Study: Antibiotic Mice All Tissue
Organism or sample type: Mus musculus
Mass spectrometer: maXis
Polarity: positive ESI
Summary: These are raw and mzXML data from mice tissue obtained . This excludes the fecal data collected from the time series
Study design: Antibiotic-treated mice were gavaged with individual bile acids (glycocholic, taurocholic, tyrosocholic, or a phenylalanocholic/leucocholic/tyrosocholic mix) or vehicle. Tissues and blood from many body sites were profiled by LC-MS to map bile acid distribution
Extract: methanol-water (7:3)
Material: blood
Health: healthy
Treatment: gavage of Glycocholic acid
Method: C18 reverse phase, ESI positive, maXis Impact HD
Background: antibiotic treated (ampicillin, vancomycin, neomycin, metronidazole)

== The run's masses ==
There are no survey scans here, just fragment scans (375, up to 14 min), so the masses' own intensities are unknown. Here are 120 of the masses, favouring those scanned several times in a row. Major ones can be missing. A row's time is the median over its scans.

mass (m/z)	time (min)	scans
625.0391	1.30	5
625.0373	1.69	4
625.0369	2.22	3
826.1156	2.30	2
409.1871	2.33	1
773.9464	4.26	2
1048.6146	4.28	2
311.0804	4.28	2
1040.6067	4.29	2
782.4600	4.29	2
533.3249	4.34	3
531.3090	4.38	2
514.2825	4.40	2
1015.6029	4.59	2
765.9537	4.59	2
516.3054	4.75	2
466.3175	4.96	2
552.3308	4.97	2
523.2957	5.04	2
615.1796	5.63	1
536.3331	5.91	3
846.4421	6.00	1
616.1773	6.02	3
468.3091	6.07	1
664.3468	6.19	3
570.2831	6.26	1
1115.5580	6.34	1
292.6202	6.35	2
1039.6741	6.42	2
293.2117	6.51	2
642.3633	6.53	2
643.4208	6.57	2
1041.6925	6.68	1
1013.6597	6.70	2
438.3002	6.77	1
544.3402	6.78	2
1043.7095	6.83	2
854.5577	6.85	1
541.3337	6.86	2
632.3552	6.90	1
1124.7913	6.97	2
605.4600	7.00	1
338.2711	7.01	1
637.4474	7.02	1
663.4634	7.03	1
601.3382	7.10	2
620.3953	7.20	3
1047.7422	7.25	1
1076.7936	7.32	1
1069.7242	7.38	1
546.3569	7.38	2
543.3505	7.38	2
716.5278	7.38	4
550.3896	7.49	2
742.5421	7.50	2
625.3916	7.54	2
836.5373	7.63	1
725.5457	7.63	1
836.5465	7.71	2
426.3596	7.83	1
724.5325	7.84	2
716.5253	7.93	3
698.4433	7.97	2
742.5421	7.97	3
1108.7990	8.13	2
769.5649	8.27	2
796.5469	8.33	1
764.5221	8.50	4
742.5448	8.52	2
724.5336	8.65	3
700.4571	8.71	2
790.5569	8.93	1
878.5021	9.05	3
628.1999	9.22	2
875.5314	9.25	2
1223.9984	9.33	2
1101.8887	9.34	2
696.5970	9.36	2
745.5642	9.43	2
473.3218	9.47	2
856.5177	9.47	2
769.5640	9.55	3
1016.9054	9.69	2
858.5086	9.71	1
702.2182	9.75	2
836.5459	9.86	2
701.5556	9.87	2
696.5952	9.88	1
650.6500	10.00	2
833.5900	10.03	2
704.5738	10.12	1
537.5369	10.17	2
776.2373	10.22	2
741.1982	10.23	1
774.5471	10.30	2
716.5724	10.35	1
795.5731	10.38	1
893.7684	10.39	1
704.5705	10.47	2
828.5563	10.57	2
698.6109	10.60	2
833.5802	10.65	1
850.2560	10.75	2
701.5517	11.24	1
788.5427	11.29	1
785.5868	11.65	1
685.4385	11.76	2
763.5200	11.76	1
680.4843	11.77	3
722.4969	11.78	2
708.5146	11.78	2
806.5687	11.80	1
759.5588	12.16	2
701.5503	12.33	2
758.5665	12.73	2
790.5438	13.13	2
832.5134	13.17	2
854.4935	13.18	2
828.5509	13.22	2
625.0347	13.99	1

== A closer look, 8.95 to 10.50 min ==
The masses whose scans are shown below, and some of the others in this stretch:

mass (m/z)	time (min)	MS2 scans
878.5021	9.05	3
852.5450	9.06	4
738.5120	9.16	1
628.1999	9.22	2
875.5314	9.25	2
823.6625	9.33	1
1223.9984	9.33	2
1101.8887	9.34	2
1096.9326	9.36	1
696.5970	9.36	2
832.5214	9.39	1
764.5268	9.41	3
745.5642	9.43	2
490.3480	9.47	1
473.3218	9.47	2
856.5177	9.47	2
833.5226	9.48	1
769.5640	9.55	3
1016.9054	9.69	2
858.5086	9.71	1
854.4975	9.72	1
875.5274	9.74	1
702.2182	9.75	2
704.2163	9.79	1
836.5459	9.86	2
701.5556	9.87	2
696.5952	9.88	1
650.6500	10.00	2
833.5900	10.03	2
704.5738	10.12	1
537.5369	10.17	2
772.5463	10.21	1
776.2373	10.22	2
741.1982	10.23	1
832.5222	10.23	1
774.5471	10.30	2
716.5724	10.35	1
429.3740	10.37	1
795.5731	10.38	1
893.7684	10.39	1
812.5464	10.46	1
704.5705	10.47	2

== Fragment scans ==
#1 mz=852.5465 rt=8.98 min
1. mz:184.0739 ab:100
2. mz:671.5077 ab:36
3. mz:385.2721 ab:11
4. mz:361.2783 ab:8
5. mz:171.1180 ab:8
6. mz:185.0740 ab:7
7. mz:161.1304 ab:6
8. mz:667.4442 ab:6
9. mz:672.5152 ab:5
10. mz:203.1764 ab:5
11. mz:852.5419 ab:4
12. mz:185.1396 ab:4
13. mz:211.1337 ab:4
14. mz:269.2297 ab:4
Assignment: Ion formula probably C50H79NO8P+. This scan alone may not settle the call. Confidence 0.52.
Fragment ions:
211.1337 C12H19O3+

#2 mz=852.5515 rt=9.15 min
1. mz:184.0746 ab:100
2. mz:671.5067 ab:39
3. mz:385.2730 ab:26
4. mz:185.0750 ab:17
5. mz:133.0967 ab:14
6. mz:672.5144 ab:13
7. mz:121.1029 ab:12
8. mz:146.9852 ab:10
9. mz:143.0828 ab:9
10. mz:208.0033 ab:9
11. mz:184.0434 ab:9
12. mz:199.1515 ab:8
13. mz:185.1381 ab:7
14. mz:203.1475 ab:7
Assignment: Probably PC 42:10;O, C50H80NO9P, as [M+H-H2O]+. Confidence 0.72.
Fragment ions:
146.9852 C4H4O4P+

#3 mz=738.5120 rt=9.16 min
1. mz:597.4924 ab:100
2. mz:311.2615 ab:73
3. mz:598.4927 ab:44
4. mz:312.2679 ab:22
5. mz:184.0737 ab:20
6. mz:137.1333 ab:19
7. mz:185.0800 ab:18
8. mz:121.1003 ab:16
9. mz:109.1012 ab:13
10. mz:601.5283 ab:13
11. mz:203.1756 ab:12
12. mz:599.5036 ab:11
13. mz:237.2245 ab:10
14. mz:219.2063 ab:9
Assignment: Composition C41H73NO8P+; not identified further. Confidence 1.00. Likely class: Glycerophospholipids.
Fragment ions:
599.5036 C39H67O4+
598.4927 C35H69NO4P+
311.2615 C22H33N+•
185.0800 C9H13O4+
137.1333 C10H17+
121.1003 C9H13+
109.1012 C8H13+

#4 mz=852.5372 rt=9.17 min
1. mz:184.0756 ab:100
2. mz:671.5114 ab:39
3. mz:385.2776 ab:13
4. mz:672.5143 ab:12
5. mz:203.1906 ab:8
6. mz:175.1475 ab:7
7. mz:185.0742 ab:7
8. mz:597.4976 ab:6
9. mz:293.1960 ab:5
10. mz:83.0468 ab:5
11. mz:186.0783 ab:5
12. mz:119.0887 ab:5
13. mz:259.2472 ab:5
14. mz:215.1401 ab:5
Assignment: Probably PC 38:7;O3, C46H78NO11P, as [M+H]+. Confidence 0.73.
Fragment ions:
597.4976 C36H70O4P+
385.2776 C28H35N+•
293.1960 C14H29O6+
175.1475 C13H19+

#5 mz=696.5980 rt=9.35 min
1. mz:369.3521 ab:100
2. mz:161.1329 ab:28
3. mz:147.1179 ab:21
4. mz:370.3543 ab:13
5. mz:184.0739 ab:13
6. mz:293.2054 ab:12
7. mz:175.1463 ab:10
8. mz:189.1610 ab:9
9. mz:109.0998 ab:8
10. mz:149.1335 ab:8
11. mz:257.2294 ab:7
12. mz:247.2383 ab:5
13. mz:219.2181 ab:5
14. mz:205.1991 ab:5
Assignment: By mass alone: 161.1329 C12H17+, 149.1335 C11H17+, 147.1179 C11H15+.

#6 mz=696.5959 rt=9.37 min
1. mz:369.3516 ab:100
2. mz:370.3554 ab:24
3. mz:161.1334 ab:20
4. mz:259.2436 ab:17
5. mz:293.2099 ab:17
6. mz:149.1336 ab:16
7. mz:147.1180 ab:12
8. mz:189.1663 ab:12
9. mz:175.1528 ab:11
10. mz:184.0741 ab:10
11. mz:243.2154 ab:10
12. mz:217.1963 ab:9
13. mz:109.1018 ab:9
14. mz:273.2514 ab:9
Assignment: By mass alone: 161.1334 C12H17+, 109.1018 C8H13+.

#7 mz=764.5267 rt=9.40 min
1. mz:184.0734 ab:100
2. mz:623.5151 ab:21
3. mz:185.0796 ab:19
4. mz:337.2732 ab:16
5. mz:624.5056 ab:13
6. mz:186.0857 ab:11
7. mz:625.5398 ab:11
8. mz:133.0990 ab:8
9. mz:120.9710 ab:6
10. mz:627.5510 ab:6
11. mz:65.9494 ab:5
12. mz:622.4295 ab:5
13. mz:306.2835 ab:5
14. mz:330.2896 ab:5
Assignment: Ion formula probably C43H75NO8P+. Confidence 0.85. Likely class: Glycerophospholipids. This scan alone may not settle the call.
Fragment ions:
623.5151 C38H72O4P+
337.2732 C21H37O3+

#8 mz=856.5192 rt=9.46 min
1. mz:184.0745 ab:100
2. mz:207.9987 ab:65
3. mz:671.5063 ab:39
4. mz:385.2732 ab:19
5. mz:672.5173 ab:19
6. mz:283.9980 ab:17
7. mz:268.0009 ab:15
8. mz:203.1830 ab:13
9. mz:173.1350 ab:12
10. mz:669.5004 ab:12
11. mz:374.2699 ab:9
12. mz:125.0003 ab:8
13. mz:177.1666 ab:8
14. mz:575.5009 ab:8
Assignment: No confident match or formula.

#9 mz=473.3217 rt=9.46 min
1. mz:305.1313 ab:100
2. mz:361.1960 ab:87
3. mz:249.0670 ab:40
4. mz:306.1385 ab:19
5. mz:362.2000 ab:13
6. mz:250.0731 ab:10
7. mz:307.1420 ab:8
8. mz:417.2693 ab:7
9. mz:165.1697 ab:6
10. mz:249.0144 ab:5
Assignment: C29H46O3P+; most likely C29H45O3P as [M+H]+. No structure assigned. Confidence 0.91. Likely class: Benzene and substituted derivatives.
Fragment ions:
306.1385 C17H23O3P+•
305.1313 C17H22O3P+
249.0670 C13H14O3P+
Chance of each structure for C29H45O3P [M+H]+:
CC(C)(C)c1ccc(OP(C)(=O)Oc2ccc(C(C)(C)C)cc2C(C)(C)C)c(C(C)(C)C)c1, p=25%
bis(2,4-ditert-butylphenyl) methyl phosphite, COP(Oc1ccc(C(C)(C)C)cc1C(C)(C)C)Oc1ccc(C(C)(C)C)cc1C(C)(C)C, p=14%
Cc1cc(C(C)(C)C)c(OP(O)Oc2ccc(C(C)(C)C)cc2C(C)(C)C)c(C(C)(C)C)c1, p=11%
other, p=50%

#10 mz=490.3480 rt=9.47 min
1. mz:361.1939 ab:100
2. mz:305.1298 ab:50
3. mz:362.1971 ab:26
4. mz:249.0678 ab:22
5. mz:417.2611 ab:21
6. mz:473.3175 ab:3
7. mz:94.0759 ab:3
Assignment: Appears at about the same time as scan 9, and together they fit one molecule, C29H45O3P, as [M+H]+ there and [M+NH4]+ here. So this ion is probably C29H49NO3P+.
Fragment ions:
361.1939 C21H30O3P+
305.1298 C17H22O3P+
Chance of each structure for C29H45O3P [M+NH4]+:
CC(C)(C)c1ccc(OP(C)(=O)Oc2ccc(C(C)(C)C)cc2C(C)(C)C)c(C(C)(C)C)c1, p=24%
bis(2,4-ditert-butylphenyl) methyl phosphite, COP(Oc1ccc(C(C)(C)C)cc1C(C)(C)C)Oc1ccc(C(C)(C)C)cc1C(C)(C)C, p=7%
other, p=69%

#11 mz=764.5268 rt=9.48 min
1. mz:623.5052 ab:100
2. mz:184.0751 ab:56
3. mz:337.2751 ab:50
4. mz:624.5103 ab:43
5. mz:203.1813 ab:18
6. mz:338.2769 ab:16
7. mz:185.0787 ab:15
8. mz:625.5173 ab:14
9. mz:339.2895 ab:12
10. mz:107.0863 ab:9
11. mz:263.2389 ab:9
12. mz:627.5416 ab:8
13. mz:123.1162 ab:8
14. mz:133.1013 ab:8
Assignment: Composition C43H75NO8P+; not identified further. Confidence 1.00. Likely class: Glycerophospholipids.
Fragment ions:
625.5173 C41H69O4+
623.5052 C41H67O4+
339.2895 C21H39O3+
337.2751 C21H37O3+
133.1013 C10H13+
123.1162 C9H15+
107.0863 C8H11+

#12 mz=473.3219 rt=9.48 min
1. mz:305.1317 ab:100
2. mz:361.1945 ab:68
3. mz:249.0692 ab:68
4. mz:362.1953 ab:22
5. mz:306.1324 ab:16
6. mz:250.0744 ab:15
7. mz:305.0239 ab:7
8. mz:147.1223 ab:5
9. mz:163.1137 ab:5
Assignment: C29H46O3P+; most likely C29H45O3P as [M+H]+. No structure assigned. Confidence 0.91. Likely class: Benzene and substituted derivatives.
Fragment ions:
361.1945 C21H30O3P+
305.1317 C17H22O3P+
Chance of each structure for C29H45O3P [M+H]+:
CC(C)(C)c1ccc(OP(C)(=O)Oc2ccc(C(C)(C)C)cc2C(C)(C)C)c(C(C)(C)C)c1, p=25%
bis(2,4-ditert-butylphenyl) methyl phosphite, COP(Oc1ccc(C(C)(C)C)cc1C(C)(C)C)Oc1ccc(C(C)(C)C)cc1C(C)(C)C, p=14%
Cc1cc(C(C)(C)C)c(OP(O)Oc2ccc(C(C)(C)C)cc2C(C)(C)C)c(C(C)(C)C)c1, p=11%
other, p=50%

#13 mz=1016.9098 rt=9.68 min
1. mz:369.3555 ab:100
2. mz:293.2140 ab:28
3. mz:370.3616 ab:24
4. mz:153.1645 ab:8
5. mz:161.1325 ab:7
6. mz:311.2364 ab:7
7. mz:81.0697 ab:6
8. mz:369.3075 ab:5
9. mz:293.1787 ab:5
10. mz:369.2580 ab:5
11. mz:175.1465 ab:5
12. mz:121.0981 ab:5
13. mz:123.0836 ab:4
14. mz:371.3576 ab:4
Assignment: By mass alone: 161.1325 C12H17+, 153.1645 C11H21+, 81.0697 C6H9+.

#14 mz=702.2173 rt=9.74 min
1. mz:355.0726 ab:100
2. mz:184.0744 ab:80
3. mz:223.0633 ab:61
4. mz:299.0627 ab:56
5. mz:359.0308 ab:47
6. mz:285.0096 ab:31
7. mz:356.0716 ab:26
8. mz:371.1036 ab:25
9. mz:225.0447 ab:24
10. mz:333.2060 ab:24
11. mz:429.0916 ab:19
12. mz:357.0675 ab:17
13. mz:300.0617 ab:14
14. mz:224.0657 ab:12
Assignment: Likely siloxane background ion. Confidence 0.95.

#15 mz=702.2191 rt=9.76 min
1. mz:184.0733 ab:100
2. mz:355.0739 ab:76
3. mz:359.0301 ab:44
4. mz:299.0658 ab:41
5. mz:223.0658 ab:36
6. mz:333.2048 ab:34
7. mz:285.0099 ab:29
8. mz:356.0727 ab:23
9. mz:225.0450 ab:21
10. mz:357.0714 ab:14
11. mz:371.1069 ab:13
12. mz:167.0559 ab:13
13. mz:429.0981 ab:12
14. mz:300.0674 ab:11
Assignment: Likely siloxane background ion. Confidence 0.95.

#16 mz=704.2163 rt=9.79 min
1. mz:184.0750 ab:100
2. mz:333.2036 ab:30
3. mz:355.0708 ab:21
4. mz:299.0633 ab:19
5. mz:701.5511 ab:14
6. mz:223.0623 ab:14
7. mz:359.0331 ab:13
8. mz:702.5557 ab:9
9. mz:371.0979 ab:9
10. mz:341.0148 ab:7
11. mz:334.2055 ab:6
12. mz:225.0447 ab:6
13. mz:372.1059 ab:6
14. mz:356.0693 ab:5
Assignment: Likely siloxane background ion. This scan alone may not settle the call. Confidence 0.81.

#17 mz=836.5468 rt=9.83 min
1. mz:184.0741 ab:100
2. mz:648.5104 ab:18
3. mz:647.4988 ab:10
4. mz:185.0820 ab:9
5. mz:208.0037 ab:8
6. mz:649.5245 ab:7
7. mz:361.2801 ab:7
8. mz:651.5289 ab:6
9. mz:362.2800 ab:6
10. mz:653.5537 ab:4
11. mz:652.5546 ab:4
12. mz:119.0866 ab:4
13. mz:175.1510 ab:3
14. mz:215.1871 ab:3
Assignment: Probably PS 40:6, C46H78NO10P, as [M+H]+. This scan alone may not settle the call. Confidence 0.78.
Fragment ions:
653.5537 C43H73O4+
648.5104 C39H71NO4P+
362.2800 C19H41NO3P+
185.0820 C9H13O4+

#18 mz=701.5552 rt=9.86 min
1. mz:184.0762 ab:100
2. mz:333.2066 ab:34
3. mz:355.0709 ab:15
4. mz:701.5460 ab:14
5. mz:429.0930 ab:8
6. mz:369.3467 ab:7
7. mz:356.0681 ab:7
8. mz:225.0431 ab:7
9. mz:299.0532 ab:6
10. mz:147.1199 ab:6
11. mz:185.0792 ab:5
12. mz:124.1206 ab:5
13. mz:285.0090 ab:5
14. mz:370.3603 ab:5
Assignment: Probably SM 34:2;O2, C39H77N2O6P, as [M+H]+. Confidence 0.76.
Fragment ions:
369.3467 C22H45N2O2+

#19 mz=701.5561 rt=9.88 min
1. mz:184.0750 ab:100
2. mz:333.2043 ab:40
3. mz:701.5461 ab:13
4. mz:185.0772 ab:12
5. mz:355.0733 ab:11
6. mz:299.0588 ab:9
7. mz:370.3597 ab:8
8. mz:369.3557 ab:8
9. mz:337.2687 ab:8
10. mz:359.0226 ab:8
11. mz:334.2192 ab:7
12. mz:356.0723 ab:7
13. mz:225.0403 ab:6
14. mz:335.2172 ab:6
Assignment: Level 3: SM 34:2;O2 | C39H77N2O6P | [M+H]+.

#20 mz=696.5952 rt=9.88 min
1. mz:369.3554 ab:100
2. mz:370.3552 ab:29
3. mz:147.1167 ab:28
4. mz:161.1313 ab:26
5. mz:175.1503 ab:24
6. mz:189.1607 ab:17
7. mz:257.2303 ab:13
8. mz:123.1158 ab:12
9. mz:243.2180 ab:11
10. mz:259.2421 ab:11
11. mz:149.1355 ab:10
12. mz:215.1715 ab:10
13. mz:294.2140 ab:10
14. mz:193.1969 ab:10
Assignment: By mass alone: 147.1167 C11H15+.

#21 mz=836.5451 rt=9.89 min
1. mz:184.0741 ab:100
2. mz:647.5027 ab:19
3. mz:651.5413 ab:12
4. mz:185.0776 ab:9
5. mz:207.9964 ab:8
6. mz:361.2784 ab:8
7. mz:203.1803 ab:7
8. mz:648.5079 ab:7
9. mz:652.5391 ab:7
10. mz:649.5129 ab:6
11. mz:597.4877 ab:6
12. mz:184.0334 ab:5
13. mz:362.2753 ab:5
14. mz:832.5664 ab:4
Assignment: Probably PS 40:6, C46H78NO10P, as [M+H]+. Confidence 0.76.
Fragment ions:
203.1803 C15H23+

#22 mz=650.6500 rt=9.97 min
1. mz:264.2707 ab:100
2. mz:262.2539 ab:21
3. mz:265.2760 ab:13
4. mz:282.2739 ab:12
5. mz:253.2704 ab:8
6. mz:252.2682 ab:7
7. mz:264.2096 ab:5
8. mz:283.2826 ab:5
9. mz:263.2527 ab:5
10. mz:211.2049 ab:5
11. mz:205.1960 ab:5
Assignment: A weak lead: Cer 42:1;O2, C42H83NO3, [M+H]+.

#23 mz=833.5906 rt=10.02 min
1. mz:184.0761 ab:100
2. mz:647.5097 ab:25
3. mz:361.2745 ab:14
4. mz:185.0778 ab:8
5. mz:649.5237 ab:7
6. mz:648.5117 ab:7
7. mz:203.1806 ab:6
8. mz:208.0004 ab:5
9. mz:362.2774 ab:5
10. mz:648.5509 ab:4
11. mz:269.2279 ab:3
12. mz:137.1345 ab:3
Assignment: A weak lead: PC 40:7, C48H82NO8P, [M+H]+. The selected precursor is its M+1 isotope peak. Confidence 0.53.

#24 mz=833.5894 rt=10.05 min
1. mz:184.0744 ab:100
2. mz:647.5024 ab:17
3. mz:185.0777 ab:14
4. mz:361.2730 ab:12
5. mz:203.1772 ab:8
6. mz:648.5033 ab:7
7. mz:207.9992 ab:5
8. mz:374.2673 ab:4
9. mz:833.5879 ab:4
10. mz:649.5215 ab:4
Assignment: A weak lead: PC 40:7, C48H82NO8P, [M+H]+. The selected precursor is its M+1 isotope peak. Confidence 0.64.

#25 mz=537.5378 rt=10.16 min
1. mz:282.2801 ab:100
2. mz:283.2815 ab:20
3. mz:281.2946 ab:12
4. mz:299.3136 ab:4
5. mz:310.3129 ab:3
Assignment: [M+H]+ of C34H68N2O2; a weak lead is N-[2-(hexadecanoylamino)ethyl]hexadecanamide, CCCCCCCCCCCCCCCC(=O)NCCNC(=O)CCCCCCCCCCCCCCC or something close to it. This scan alone may not settle the call. Confidence 0.57.
Fragment ions:
282.2801 C18H36NO+
281.2946 C18H37N2+

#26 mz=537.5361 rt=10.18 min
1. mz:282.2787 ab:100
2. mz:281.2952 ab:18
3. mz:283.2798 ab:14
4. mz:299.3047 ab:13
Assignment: [M+H]+ of C34H68N2O2; a weak lead is N-[2-(hexadecanoylamino)ethyl]hexadecanamide, CCCCCCCCCCCCCCCC(=O)NCCNC(=O)CCCCCCCCCCCCCCC or something close to it. Confidence 0.68. Likely class: Fatty Acyls.
Fragment ions:
299.3047 C18H39N2O+
282.2787 C18H36NO+
281.2952 C18H37N2+

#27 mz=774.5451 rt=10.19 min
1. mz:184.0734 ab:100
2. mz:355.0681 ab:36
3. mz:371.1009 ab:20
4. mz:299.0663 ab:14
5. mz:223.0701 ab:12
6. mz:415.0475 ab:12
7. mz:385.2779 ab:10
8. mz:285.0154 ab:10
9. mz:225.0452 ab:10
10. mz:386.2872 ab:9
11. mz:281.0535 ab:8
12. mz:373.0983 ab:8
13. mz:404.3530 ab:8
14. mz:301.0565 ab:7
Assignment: Ion formula probably C45H77NO7P+. Confidence 0.56.
Fragment ions:
404.3530 C26H46NO2+
385.2779 C28H35N+•
299.0663 C13H16O6P+
285.0154 C11H10O7P+

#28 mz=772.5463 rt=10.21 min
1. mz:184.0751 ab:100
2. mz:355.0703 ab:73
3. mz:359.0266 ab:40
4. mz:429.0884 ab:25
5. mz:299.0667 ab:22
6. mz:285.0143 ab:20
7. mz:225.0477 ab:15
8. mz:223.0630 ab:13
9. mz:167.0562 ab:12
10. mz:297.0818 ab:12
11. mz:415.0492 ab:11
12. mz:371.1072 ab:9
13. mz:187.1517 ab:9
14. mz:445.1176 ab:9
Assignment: A weak lead: PC 34:3;O, C42H78NO9P, [M+H]+.

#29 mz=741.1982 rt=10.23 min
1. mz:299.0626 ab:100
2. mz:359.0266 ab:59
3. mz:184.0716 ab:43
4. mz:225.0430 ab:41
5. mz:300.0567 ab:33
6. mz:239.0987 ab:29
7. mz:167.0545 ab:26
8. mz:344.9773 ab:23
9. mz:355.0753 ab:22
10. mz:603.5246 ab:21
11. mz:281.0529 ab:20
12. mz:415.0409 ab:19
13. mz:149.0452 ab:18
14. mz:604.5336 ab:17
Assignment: Unassigned.

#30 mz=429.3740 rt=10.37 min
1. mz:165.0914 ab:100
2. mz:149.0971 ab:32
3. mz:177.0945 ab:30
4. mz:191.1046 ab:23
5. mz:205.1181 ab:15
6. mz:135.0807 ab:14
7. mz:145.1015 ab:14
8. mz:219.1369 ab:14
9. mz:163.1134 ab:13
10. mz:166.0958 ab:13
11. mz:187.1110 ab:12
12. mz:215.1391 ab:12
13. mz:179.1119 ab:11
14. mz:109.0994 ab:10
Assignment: Ion formula probably C29H49O2+. Confidence 0.54.
Fragment ions:
219.1369 C14H19O2+
187.1110 C13H15O+
165.0914 C10H13O2+
149.0971 C10H13O+
145.1015 C11H13+
135.0807 C9H11O+

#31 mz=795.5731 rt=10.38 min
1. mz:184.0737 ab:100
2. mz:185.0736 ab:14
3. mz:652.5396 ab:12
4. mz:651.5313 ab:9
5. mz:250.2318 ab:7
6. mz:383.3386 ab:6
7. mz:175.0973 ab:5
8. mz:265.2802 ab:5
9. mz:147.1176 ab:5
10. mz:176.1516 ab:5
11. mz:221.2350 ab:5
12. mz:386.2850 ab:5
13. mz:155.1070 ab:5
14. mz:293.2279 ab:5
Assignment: Ion formula probably C45H81NO8P+.

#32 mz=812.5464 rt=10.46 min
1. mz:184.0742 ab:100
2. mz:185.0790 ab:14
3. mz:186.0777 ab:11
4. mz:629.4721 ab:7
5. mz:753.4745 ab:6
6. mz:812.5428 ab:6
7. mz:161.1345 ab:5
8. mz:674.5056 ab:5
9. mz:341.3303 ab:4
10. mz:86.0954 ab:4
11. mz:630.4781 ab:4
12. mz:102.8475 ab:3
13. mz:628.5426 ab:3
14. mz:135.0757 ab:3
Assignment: Probably PS 38:4, C44H78NO10P, as [M+H]+. Confidence 0.84.
Fragment ions:
812.5428 C44H79NO10P+ precursor
753.4745 C41H70O10P+ loss of C3H9N

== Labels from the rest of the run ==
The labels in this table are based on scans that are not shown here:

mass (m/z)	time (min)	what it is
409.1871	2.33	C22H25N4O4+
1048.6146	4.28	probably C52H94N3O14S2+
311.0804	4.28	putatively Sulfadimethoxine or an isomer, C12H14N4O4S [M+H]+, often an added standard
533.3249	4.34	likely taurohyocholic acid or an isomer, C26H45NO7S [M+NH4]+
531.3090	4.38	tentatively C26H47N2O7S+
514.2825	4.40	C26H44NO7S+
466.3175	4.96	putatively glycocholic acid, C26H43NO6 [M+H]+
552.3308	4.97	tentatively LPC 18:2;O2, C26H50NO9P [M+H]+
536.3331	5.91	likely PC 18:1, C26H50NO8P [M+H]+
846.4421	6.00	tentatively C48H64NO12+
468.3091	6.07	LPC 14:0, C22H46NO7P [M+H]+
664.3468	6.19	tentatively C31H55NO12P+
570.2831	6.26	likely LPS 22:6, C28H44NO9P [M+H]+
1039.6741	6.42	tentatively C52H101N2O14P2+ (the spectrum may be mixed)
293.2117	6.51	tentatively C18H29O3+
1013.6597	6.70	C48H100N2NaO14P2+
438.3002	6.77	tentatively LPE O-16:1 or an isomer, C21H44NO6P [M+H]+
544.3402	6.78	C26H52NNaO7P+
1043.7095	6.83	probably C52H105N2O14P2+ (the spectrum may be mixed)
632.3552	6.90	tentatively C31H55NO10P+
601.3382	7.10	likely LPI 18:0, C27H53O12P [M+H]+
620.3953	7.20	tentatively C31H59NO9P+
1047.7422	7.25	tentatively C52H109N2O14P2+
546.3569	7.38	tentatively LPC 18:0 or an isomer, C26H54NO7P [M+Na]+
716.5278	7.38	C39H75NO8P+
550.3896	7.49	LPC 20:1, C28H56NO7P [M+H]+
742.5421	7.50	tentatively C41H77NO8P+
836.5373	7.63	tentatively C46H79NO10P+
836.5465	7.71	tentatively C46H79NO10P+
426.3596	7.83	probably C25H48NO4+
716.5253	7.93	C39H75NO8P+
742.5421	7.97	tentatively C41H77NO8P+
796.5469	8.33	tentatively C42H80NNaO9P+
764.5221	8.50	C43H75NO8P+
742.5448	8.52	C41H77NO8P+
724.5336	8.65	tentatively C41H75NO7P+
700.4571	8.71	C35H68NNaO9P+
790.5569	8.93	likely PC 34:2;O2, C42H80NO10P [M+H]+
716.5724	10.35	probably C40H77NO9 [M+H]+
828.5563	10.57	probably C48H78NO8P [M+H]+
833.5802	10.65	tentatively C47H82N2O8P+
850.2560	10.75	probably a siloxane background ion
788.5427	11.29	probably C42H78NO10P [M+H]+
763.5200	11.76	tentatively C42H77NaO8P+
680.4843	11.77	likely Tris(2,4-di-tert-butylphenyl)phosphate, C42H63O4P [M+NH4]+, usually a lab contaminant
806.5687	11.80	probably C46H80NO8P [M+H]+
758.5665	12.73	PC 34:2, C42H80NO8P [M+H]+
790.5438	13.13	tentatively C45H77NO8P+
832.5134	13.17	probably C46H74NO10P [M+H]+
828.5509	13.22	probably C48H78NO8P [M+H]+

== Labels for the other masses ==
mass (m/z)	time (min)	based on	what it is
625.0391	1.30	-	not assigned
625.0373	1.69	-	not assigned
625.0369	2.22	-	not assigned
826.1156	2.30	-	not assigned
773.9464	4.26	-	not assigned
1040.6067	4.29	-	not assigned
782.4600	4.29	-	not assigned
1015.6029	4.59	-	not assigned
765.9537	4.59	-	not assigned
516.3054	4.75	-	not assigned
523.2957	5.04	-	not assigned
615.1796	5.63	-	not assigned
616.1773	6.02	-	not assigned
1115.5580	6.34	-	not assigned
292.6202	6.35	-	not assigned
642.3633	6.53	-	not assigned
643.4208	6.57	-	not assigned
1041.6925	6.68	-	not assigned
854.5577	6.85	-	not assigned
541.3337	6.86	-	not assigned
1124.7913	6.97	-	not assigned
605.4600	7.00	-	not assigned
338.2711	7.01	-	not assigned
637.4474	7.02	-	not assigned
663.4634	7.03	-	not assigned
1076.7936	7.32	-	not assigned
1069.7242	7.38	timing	probably [2M+Na]+ of the molecule that gives 546.3569 (tentatively LPC 18:0 or an isomer)
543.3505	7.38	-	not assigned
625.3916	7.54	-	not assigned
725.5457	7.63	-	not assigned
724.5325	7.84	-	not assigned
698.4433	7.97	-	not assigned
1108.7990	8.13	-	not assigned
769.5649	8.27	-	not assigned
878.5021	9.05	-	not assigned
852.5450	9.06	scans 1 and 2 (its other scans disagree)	likely PC 42:10;O, C50H80NO9P [M+H-H2O]+
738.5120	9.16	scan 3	C41H73NO8P+
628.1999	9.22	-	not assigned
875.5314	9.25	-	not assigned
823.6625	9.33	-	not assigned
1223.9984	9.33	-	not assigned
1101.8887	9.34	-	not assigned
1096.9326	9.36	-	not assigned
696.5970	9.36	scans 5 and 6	not assigned
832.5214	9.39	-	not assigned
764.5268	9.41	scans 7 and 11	tentatively C43H75NO8P+
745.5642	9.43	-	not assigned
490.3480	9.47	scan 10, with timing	probably [M+NH4]+ of the molecule that gives 473.3218 (C29H45O3P)
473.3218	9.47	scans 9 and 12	probably C29H45O3P [M+H]+
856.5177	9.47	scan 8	not assigned
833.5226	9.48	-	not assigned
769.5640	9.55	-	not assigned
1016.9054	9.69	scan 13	not assigned
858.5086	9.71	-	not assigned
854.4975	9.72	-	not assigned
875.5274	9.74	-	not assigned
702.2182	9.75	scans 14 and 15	probably a siloxane background ion
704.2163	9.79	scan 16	probably a siloxane background ion
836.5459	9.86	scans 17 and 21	likely PS 40:6, C46H78NO10P [M+H]+
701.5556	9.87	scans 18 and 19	likely SM 34:2;O2, C39H77N2O6P [M+H]+
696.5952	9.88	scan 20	not assigned
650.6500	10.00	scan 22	tentatively Cer 42:1;O2, C42H83NO3 [M+H]+
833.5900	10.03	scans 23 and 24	perhaps an isotope peak of C48H83NO8P+
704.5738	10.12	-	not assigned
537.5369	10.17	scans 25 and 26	tentatively N-[2-(hexadecanoylamino)ethyl]hexadecanamide or an isomer, C34H68N2O2 [M+H]+, usually a lab contaminant
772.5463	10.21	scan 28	tentatively PC 34:3;O, C42H78NO9P [M+H]+
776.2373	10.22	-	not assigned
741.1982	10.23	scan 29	not assigned
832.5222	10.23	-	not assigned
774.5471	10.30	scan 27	tentatively C45H77NO7P+
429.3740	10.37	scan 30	tentatively C29H49O2+
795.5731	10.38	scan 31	perhaps an isotope peak of C45H81NO8P+
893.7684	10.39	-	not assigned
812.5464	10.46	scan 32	likely PS 38:4, C44H78NO10P [M+H]+
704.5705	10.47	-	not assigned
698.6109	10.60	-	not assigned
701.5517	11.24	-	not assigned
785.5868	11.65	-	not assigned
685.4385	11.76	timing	probably [M+Na]+ of the molecule that gives 680.4843 (likely Tris(2,4-di-tert-butylphenyl)phosphate), usually a lab contaminant
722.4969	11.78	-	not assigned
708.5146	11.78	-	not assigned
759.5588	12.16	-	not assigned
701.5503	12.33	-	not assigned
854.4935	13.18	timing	probably [M+Na]+ of the molecule that gives 832.5134 (C46H74NO10P)
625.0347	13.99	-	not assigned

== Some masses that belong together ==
- At 7.38 min, 2 masses probably come from one molecule, tentatively LPC 18:0 or an isomer (C26H54NO7P): 546.3569 [M+Na]+ and 1069.7242 [2M+Na]+.
- At 9.47 min, 2 masses probably come from one molecule, C29H45O3P: 473.3218 [M+H]+ and 490.3480 [M+NH4]+.
- At 11.77 min, 2 masses probably come from one molecule, likely Tris(2,4-di-tert-butylphenyl)phosphate (C42H63O4P), usually a lab contaminant: 680.4843 [M+NH4]+ and 685.4385 [M+Na]+.
- At 13.17 min, 2 masses probably come from one molecule, C46H74NO10P: 832.5134 [M+H]+ and 854.4935 [M+Na]+.